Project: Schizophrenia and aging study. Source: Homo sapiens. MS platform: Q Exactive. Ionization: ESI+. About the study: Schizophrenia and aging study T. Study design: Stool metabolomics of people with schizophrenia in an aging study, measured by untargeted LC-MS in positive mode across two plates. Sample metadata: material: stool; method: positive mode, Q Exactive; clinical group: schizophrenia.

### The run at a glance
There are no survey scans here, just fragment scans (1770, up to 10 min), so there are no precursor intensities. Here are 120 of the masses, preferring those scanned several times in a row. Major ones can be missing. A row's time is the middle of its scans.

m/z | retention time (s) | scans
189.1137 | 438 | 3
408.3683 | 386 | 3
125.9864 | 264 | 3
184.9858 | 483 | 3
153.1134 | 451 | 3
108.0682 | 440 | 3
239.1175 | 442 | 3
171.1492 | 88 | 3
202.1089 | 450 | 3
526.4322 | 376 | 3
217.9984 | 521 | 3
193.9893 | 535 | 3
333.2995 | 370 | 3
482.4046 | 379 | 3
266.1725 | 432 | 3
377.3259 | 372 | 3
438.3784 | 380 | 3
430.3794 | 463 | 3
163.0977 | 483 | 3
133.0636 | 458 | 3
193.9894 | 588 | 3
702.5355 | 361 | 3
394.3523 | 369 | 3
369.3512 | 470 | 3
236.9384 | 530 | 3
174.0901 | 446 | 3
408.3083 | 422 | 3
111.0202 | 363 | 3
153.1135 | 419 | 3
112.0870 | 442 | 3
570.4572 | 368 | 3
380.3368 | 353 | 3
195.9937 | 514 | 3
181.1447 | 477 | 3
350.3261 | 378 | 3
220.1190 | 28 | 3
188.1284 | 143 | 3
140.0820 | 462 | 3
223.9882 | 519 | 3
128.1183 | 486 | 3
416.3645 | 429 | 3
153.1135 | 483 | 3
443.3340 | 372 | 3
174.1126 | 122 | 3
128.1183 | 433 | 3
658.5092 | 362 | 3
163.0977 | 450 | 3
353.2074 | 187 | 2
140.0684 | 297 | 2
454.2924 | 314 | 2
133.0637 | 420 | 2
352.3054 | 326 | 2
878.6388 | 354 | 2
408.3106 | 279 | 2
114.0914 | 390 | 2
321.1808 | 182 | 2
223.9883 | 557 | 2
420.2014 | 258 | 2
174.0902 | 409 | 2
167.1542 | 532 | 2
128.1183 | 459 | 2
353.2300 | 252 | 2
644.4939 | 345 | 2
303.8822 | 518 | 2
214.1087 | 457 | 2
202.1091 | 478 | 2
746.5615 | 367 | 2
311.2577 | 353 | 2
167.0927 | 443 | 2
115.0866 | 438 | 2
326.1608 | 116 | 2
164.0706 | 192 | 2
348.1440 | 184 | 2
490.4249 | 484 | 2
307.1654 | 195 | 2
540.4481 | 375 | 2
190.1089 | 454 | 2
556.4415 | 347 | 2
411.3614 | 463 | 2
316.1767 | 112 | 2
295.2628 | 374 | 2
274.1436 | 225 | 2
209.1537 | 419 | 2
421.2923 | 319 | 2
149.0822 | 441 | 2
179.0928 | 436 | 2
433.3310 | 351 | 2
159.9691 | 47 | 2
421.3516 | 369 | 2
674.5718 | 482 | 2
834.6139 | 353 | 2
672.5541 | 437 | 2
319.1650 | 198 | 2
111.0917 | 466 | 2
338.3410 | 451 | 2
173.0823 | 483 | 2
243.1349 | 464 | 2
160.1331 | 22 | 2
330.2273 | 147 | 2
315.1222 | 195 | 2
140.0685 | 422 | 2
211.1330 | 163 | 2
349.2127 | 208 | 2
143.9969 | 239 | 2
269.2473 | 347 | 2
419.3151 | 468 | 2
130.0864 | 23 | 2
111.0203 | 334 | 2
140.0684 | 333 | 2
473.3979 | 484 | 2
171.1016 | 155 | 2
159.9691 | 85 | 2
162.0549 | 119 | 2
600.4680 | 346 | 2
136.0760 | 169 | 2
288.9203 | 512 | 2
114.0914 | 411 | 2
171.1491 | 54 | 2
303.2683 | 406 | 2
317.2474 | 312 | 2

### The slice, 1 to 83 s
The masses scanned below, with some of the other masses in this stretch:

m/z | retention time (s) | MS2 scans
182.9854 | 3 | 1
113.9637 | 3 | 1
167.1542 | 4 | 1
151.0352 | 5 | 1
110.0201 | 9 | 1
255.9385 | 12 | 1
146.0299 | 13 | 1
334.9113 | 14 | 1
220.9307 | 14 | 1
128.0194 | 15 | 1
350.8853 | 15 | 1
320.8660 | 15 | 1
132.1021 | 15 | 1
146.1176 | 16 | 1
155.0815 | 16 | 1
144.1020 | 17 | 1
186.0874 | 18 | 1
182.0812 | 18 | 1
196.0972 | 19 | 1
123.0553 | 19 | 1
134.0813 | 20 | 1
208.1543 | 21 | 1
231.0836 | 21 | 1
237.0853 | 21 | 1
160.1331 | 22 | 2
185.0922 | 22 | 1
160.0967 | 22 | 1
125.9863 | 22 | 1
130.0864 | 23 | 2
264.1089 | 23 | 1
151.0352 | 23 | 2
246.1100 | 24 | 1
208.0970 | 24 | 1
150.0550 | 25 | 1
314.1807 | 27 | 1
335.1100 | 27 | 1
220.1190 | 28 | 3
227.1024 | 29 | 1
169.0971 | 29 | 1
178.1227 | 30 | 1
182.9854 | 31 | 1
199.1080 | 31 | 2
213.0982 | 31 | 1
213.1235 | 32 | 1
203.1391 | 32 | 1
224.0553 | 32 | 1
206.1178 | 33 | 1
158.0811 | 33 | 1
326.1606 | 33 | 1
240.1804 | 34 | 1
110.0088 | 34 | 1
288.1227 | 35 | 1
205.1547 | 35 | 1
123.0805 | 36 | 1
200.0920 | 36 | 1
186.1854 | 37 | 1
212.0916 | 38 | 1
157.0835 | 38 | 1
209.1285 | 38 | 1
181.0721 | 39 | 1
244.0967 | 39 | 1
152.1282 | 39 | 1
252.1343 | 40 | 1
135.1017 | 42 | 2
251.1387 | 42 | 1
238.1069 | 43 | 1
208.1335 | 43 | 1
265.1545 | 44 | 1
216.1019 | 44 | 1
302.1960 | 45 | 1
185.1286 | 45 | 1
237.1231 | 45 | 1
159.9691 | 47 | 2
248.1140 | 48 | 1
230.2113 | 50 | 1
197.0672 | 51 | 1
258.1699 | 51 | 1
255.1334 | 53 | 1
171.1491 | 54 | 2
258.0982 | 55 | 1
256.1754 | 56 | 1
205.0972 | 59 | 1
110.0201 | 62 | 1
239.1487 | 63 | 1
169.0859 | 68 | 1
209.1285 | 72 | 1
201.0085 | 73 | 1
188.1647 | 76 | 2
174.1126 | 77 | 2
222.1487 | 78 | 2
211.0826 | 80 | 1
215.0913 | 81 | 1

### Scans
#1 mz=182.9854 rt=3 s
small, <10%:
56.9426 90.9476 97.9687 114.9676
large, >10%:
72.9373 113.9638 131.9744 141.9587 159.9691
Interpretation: Likely inorganic or metal-containing ion. (p = 0.80)

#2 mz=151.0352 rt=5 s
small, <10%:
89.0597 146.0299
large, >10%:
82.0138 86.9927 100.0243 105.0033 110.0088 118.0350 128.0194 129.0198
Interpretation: Reads as magnesium adduct ion (MgC5H7N2O2+). (p = 0.79)

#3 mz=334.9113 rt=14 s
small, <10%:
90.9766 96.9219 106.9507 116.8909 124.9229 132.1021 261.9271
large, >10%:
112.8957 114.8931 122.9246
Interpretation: Likely inorganic or metal-containing ion. (p = 0.80)

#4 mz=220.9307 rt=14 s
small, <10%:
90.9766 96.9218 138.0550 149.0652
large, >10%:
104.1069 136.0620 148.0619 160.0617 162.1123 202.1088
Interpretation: Unassigned.

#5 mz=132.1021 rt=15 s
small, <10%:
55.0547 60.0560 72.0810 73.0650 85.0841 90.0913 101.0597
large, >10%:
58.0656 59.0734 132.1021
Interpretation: Composition C6H14NO2+; not identified further. (p = 1.00)

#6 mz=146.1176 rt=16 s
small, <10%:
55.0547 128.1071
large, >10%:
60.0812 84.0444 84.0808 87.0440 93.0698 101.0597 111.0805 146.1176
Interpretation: Composition C7H16NO2+; not identified further. (p = 1.00)

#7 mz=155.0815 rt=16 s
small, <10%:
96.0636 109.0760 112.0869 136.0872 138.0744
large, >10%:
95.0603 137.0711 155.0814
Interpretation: Likely formula C7H10N2O2 ([M+H]+, ion C7H11N2O2+). (p = 0.97)

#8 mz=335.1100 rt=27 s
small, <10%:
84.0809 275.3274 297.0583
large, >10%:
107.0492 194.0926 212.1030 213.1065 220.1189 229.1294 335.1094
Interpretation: Tentative composition C12H24KO8+. Another ion of the same compound would help confirm this.

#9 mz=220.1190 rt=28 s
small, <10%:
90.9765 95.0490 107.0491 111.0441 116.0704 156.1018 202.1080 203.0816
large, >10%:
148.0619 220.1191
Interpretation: [M+H]+ of C10H13N5O; best candidate, uncertain: Zeatin, CC(=CCNc1nc[nH]c2ncnc1-2)CO. (p = 0.52).
Candidates for C10H13N5O [M+H]+, with the chance of each:
  Zeatin, CC(=CCNc1nc[nH]c2ncnc1-2)CO, p=0.52
  not listed, p=0.48

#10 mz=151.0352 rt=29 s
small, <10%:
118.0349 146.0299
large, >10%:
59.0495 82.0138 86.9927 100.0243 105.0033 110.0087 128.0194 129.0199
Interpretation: Reads as magnesium adduct ion (MgC5H7N2O2+). (p = 0.79)

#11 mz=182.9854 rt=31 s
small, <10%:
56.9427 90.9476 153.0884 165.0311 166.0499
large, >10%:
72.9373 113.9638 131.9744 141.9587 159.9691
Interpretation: Likely inorganic or metal-containing ion. (p = 0.80)

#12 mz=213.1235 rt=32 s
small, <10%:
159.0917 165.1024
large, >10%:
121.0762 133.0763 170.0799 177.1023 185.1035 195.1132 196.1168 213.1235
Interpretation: Likely formula C10H16N2O3 ([M+H]+, ion C10H17N2O3+). (p = 0.96).
Candidates for C10H16N2O3 [M+H]+, with the chance of each:
  OCCc1cnc(CCO)c(CCO)n1 (in silico), p=0.16
  not listed, p=0.84

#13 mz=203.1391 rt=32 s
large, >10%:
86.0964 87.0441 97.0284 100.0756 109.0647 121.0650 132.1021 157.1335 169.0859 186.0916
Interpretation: Likely formula C9H18N2O3 ([M+H]+, ion C9H19N2O3+). (p = 0.90). Likely class: Carboxylic acids and derivatives.
Candidates for C9H18N2O3 [M+H]+, with the chance of each:
  Ala-Ile, CCC(C)C(NC(=O)C(C)N)C(=O)O, p=0.22
  Ala-Leu, CC(C)CC(NC(=O)C(C)N)C(=O)O, p=0.11
  not listed, p=0.67

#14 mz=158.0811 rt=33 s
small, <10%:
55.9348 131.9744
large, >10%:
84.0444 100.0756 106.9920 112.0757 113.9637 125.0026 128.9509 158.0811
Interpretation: Likely formula C7H11NO3 ([M+H]+, ion C7H12NO3+). (p = 0.93)

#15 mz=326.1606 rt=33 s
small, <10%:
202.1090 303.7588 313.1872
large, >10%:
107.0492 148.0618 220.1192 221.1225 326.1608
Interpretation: Tentative composition C17H20N5O2+. (p = 0.67).
Candidates for C17H19N5O2 [M+H]+, with the chance of each:
  4-[[[9-(oxan-2-yl)purin-6-yl]amino]methyl]phenol, Oc1ccc(CNc2ncnc3c2ncn3C2CCCCO2)cc1, p=0.25
  2-[[[9-(oxan-2-yl)purin-6-yl]amino]methyl]phenol, Oc1ccccc1CNc1ncnc2c1ncn2C1CCCCO1, p=0.03
  not listed, p=0.72

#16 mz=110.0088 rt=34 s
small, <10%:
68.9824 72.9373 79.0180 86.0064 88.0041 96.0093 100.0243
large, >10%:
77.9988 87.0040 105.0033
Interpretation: Reads as magnesium adduct ion (MgC3H4NO2+). (p = 0.94)

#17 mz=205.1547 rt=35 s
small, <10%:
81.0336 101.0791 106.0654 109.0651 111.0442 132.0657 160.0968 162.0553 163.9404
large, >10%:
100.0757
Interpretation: Composition C9H21N2O3+; not identified further. (p = 0.98)

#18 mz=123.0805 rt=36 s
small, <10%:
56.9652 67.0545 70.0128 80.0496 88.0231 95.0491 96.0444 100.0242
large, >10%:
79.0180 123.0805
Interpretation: Likely formula C8H10O ([M+H]+, ion C8H11O+).

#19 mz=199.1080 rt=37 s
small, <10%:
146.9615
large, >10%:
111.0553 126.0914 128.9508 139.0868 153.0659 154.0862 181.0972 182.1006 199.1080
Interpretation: Tentative composition C9H15N2O3+. This scan alone may not settle the call. (p = 0.84)

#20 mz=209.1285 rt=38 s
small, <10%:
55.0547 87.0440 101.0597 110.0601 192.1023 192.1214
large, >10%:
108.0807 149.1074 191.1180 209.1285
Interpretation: Tentative composition C11H17N2O2+. (p = 0.77)

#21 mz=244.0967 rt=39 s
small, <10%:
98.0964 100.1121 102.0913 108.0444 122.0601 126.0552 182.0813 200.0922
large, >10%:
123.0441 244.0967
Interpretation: Composition C14H14NO3+; not identified further. (p = 1.00)

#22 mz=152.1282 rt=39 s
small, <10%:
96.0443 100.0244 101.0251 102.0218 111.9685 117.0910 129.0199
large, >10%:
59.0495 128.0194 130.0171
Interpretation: Likely formula C6H14O3 ([M+NH4]+, ion C6H18NO3+). (p = 0.94). Likely class: Organooxygen compounds.
Candidates for C6H14O3 [M+NH4]+, with the chance of each:
  poly(propylene glycol) macromolecule, CC(O)COC(C)CO, p=0.11
  1,1'-oxydi-2-propanol, CC(O)COCC(C)O, p=0.07
  not listed, p=0.82

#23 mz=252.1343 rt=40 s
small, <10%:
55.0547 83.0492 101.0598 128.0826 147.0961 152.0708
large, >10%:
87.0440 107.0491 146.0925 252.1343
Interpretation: Likely formula C12H17N3O3 ([M+H]+, ion C12H18N3O3+). (p = 0.84)

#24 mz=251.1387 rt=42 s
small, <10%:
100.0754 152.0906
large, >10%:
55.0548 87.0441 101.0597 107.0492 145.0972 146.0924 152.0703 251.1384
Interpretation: Tentative composition C13H19N2O3+. (p = 0.81)

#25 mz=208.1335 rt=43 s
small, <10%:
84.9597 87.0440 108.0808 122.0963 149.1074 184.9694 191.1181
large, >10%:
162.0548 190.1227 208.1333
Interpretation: Tentative composition C12H18NO2+.

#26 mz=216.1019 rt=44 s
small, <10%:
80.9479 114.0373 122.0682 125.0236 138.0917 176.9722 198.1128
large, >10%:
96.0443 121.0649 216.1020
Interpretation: Composition C13H14NO2+; not identified further. (p = 0.99)

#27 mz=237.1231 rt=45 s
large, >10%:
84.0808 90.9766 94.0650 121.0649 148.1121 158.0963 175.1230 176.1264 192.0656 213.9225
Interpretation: Composition C12H17N2O3+; not identified further. (p = 0.98).
Candidates for C12H18N2O4 [M+H-H2O]+, with the chance of each:
  pyrraline, NC(CCCCn1c(C=O)ccc1CO)C(=O)O, p=0.15
  not listed, p=0.85

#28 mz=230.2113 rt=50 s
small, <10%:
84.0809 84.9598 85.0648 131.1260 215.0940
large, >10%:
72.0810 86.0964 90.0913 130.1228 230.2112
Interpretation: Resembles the [M+H]+ spectrum of 4-Hydroxy-1-(2-hydroxyethyl)-2,2,6,6-tetramethylpiperidine (CC1(C)CC(O)CC(C)(C)N1CCO, m/z 202.1802); the precursor differs by +C2H4. Formula C13H27NO2, [M+H]+. The scaffold is a hypothesis.

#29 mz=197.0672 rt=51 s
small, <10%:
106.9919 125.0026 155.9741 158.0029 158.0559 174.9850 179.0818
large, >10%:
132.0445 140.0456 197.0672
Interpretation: Likely formula C7H8N4O3 ([M+H]+, ion C7H9N4O3+). (p = 0.91).
Candidates for C7H8N4O3 [M+H]+, with the chance of each:
  1,7-dimethyluric acid, Cn1c(=O)[nH]c2[nH]c(=O)n(C)c2c1=O, p=0.34
  1,9-dimethyluric acid, Cn1c(=O)[nH]c2c([nH]c(=O)n2C)c1=O, p=0.04
  1,3-dimethyluric acid, Cn1c(=O)c2[nH]c(=O)[nH]c2n(C)c1=O, p=0.04
  not listed, p=0.58

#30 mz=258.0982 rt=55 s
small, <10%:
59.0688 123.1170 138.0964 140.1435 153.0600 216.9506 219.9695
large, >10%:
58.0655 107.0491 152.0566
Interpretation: Low-mass fragments fit 107.0491 C7H7O+, 58.0655 C3H8N+.

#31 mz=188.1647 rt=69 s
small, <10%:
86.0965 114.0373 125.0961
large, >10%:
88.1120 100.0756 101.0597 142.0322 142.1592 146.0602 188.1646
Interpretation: Tentative composition C10H22NO2+. (p = 0.51)

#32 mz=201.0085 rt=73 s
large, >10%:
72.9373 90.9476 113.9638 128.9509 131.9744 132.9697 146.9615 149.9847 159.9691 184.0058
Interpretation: Likely inorganic or metal-containing ion. (p = 0.80)

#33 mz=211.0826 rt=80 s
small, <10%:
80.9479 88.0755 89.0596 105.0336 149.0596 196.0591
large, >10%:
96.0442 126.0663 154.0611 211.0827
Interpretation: Likely formula C8H10N4O3 ([M+H]+, ion C8H11N4O3+). (p = 0.93).
Candidates for C8H10N4O3 [M+H]+, with the chance of each:
  1,3,7-trimethyluric acid, Cn1c(=O)c2c(nc(O)n2C)n(C)c1=O, p=0.40
  1,7,9-trimethyl-3H-purine-2,6,8-trione, Cn1c(=O)[nH]c2c(c1=O)n(C)c(=O)n2C, p=0.12
  1,3,9-trimethyluric acid, Cn1c(=O)c2[nH]c(=O)n(C)c2n(C)c1=O, p=0.10
  not listed, p=0.38

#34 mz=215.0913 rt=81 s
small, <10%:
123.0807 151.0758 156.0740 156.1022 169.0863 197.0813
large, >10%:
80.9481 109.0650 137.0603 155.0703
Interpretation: Likely formula C10H14O5 ([M+H]+, ion C10H15O5+). (p = 0.89)

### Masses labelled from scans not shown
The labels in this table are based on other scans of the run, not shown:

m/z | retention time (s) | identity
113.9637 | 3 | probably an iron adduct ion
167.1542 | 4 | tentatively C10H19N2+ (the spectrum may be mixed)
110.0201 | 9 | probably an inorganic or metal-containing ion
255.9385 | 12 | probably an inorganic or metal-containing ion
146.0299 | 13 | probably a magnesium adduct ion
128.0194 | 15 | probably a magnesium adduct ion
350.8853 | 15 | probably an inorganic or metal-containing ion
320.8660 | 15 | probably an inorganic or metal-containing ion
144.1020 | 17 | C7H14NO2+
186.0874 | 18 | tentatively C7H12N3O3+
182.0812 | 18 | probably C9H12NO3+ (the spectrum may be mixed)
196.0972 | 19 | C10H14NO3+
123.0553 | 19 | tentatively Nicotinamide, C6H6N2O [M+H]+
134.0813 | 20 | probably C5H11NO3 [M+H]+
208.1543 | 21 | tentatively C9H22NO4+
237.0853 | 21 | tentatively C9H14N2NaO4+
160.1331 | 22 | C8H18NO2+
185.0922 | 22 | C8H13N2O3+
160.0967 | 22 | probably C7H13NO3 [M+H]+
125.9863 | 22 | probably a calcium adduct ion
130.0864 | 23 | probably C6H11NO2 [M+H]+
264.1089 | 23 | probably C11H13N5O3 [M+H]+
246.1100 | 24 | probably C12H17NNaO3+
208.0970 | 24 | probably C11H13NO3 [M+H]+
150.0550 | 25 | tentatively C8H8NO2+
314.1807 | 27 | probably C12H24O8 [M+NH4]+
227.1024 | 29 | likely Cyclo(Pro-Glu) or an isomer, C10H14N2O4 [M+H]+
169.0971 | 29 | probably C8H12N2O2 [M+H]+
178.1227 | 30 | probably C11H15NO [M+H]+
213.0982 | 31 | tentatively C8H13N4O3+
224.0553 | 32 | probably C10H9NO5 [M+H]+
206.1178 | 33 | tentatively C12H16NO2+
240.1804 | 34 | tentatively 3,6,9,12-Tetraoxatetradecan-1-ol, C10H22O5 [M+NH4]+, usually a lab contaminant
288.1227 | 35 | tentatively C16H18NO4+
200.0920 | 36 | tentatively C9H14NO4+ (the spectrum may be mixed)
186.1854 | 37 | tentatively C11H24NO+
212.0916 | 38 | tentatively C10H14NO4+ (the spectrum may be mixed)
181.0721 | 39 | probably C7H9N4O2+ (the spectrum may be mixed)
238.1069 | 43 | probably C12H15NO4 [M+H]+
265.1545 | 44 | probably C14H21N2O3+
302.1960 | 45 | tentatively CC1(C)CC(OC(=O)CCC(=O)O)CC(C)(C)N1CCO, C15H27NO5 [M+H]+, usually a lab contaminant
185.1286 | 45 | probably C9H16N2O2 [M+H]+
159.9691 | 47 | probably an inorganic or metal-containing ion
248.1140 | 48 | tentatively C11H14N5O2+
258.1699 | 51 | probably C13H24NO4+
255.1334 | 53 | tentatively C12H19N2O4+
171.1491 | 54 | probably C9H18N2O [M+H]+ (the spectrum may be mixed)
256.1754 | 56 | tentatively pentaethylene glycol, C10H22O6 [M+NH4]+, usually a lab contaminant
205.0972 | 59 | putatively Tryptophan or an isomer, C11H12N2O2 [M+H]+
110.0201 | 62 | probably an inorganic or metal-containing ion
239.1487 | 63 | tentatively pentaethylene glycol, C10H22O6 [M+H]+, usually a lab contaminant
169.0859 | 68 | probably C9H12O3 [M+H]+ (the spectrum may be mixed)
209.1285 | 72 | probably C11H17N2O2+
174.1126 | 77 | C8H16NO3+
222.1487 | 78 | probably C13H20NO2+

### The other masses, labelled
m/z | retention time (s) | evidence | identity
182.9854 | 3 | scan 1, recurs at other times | probably an inorganic or metal-containing ion (perhaps background, or a peak's tail)
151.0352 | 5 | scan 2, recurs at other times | probably a magnesium adduct ion (perhaps background, or a peak's tail)
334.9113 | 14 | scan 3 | probably an inorganic or metal-containing ion
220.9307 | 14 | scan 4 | no label
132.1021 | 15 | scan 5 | C6H14NO2+
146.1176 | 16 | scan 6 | C7H16NO2+
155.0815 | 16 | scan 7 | probably C7H10N2O2 [M+H]+
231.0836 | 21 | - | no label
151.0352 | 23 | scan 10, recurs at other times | probably a magnesium adduct ion (perhaps background, or a peak's tail)
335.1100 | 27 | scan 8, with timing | probably [M+K]+ of the molecule that gives 314.1807 (C12H24O8)
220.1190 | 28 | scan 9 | tentatively Zeatin, C10H13N5O [M+H]+
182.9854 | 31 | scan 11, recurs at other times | probably an inorganic or metal-containing ion (perhaps background, or a peak's tail)
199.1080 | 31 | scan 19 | tentatively C9H15N2O3+
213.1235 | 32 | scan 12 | probably C10H16N2O3 [M+H]+
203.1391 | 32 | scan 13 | probably C9H18N2O3 [M+H]+
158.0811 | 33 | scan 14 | probably C7H11NO3 [M+H]+
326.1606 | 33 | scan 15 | tentatively C17H20N5O2+
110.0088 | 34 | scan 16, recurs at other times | probably a magnesium adduct ion (perhaps background, or a peak's tail)
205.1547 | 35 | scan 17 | C9H21N2O3+
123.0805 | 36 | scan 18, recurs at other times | probably C8H10O [M+H]+ (perhaps background, or a peak's tail)
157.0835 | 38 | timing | probably [M+Na]+ of the molecule that gives 152.1282 (C6H14O3)
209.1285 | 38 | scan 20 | tentatively C11H17N2O2+
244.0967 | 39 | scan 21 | C14H14NO3+
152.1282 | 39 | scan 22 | probably C6H14O3 [M+NH4]+
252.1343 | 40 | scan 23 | probably C12H17N3O3 [M+H]+
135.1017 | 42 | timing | probably [M+H]+ of the molecule that gives 152.1282 (C6H14O3)
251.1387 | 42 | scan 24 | tentatively C13H19N2O3+
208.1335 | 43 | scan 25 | tentatively C12H18NO2+
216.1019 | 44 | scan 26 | C13H14NO2+
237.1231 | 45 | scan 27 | C12H17N2O3+
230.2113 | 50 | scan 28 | probably C13H27NO2 [M+H]+
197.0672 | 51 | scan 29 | probably C7H8N4O3 [M+H]+
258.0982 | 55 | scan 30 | no label
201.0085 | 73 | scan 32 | probably an inorganic or metal-containing ion
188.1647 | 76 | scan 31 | tentatively C10H22NO2+
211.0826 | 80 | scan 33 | probably C8H10N4O3 [M+H]+
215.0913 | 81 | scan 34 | probably C10H14O5 [M+H]+

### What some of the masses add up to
- At 27 s, 2 masses probably come from one molecule, C12H24O8: 314.1807 [M+NH4]+ and 335.1100 [M+K]+.
- At 39 s, 3 masses probably come from one molecule, C6H14O3: 152.1282 [M+NH4]+, 135.1017 [M+H]+ and 157.0835 [M+Na]+.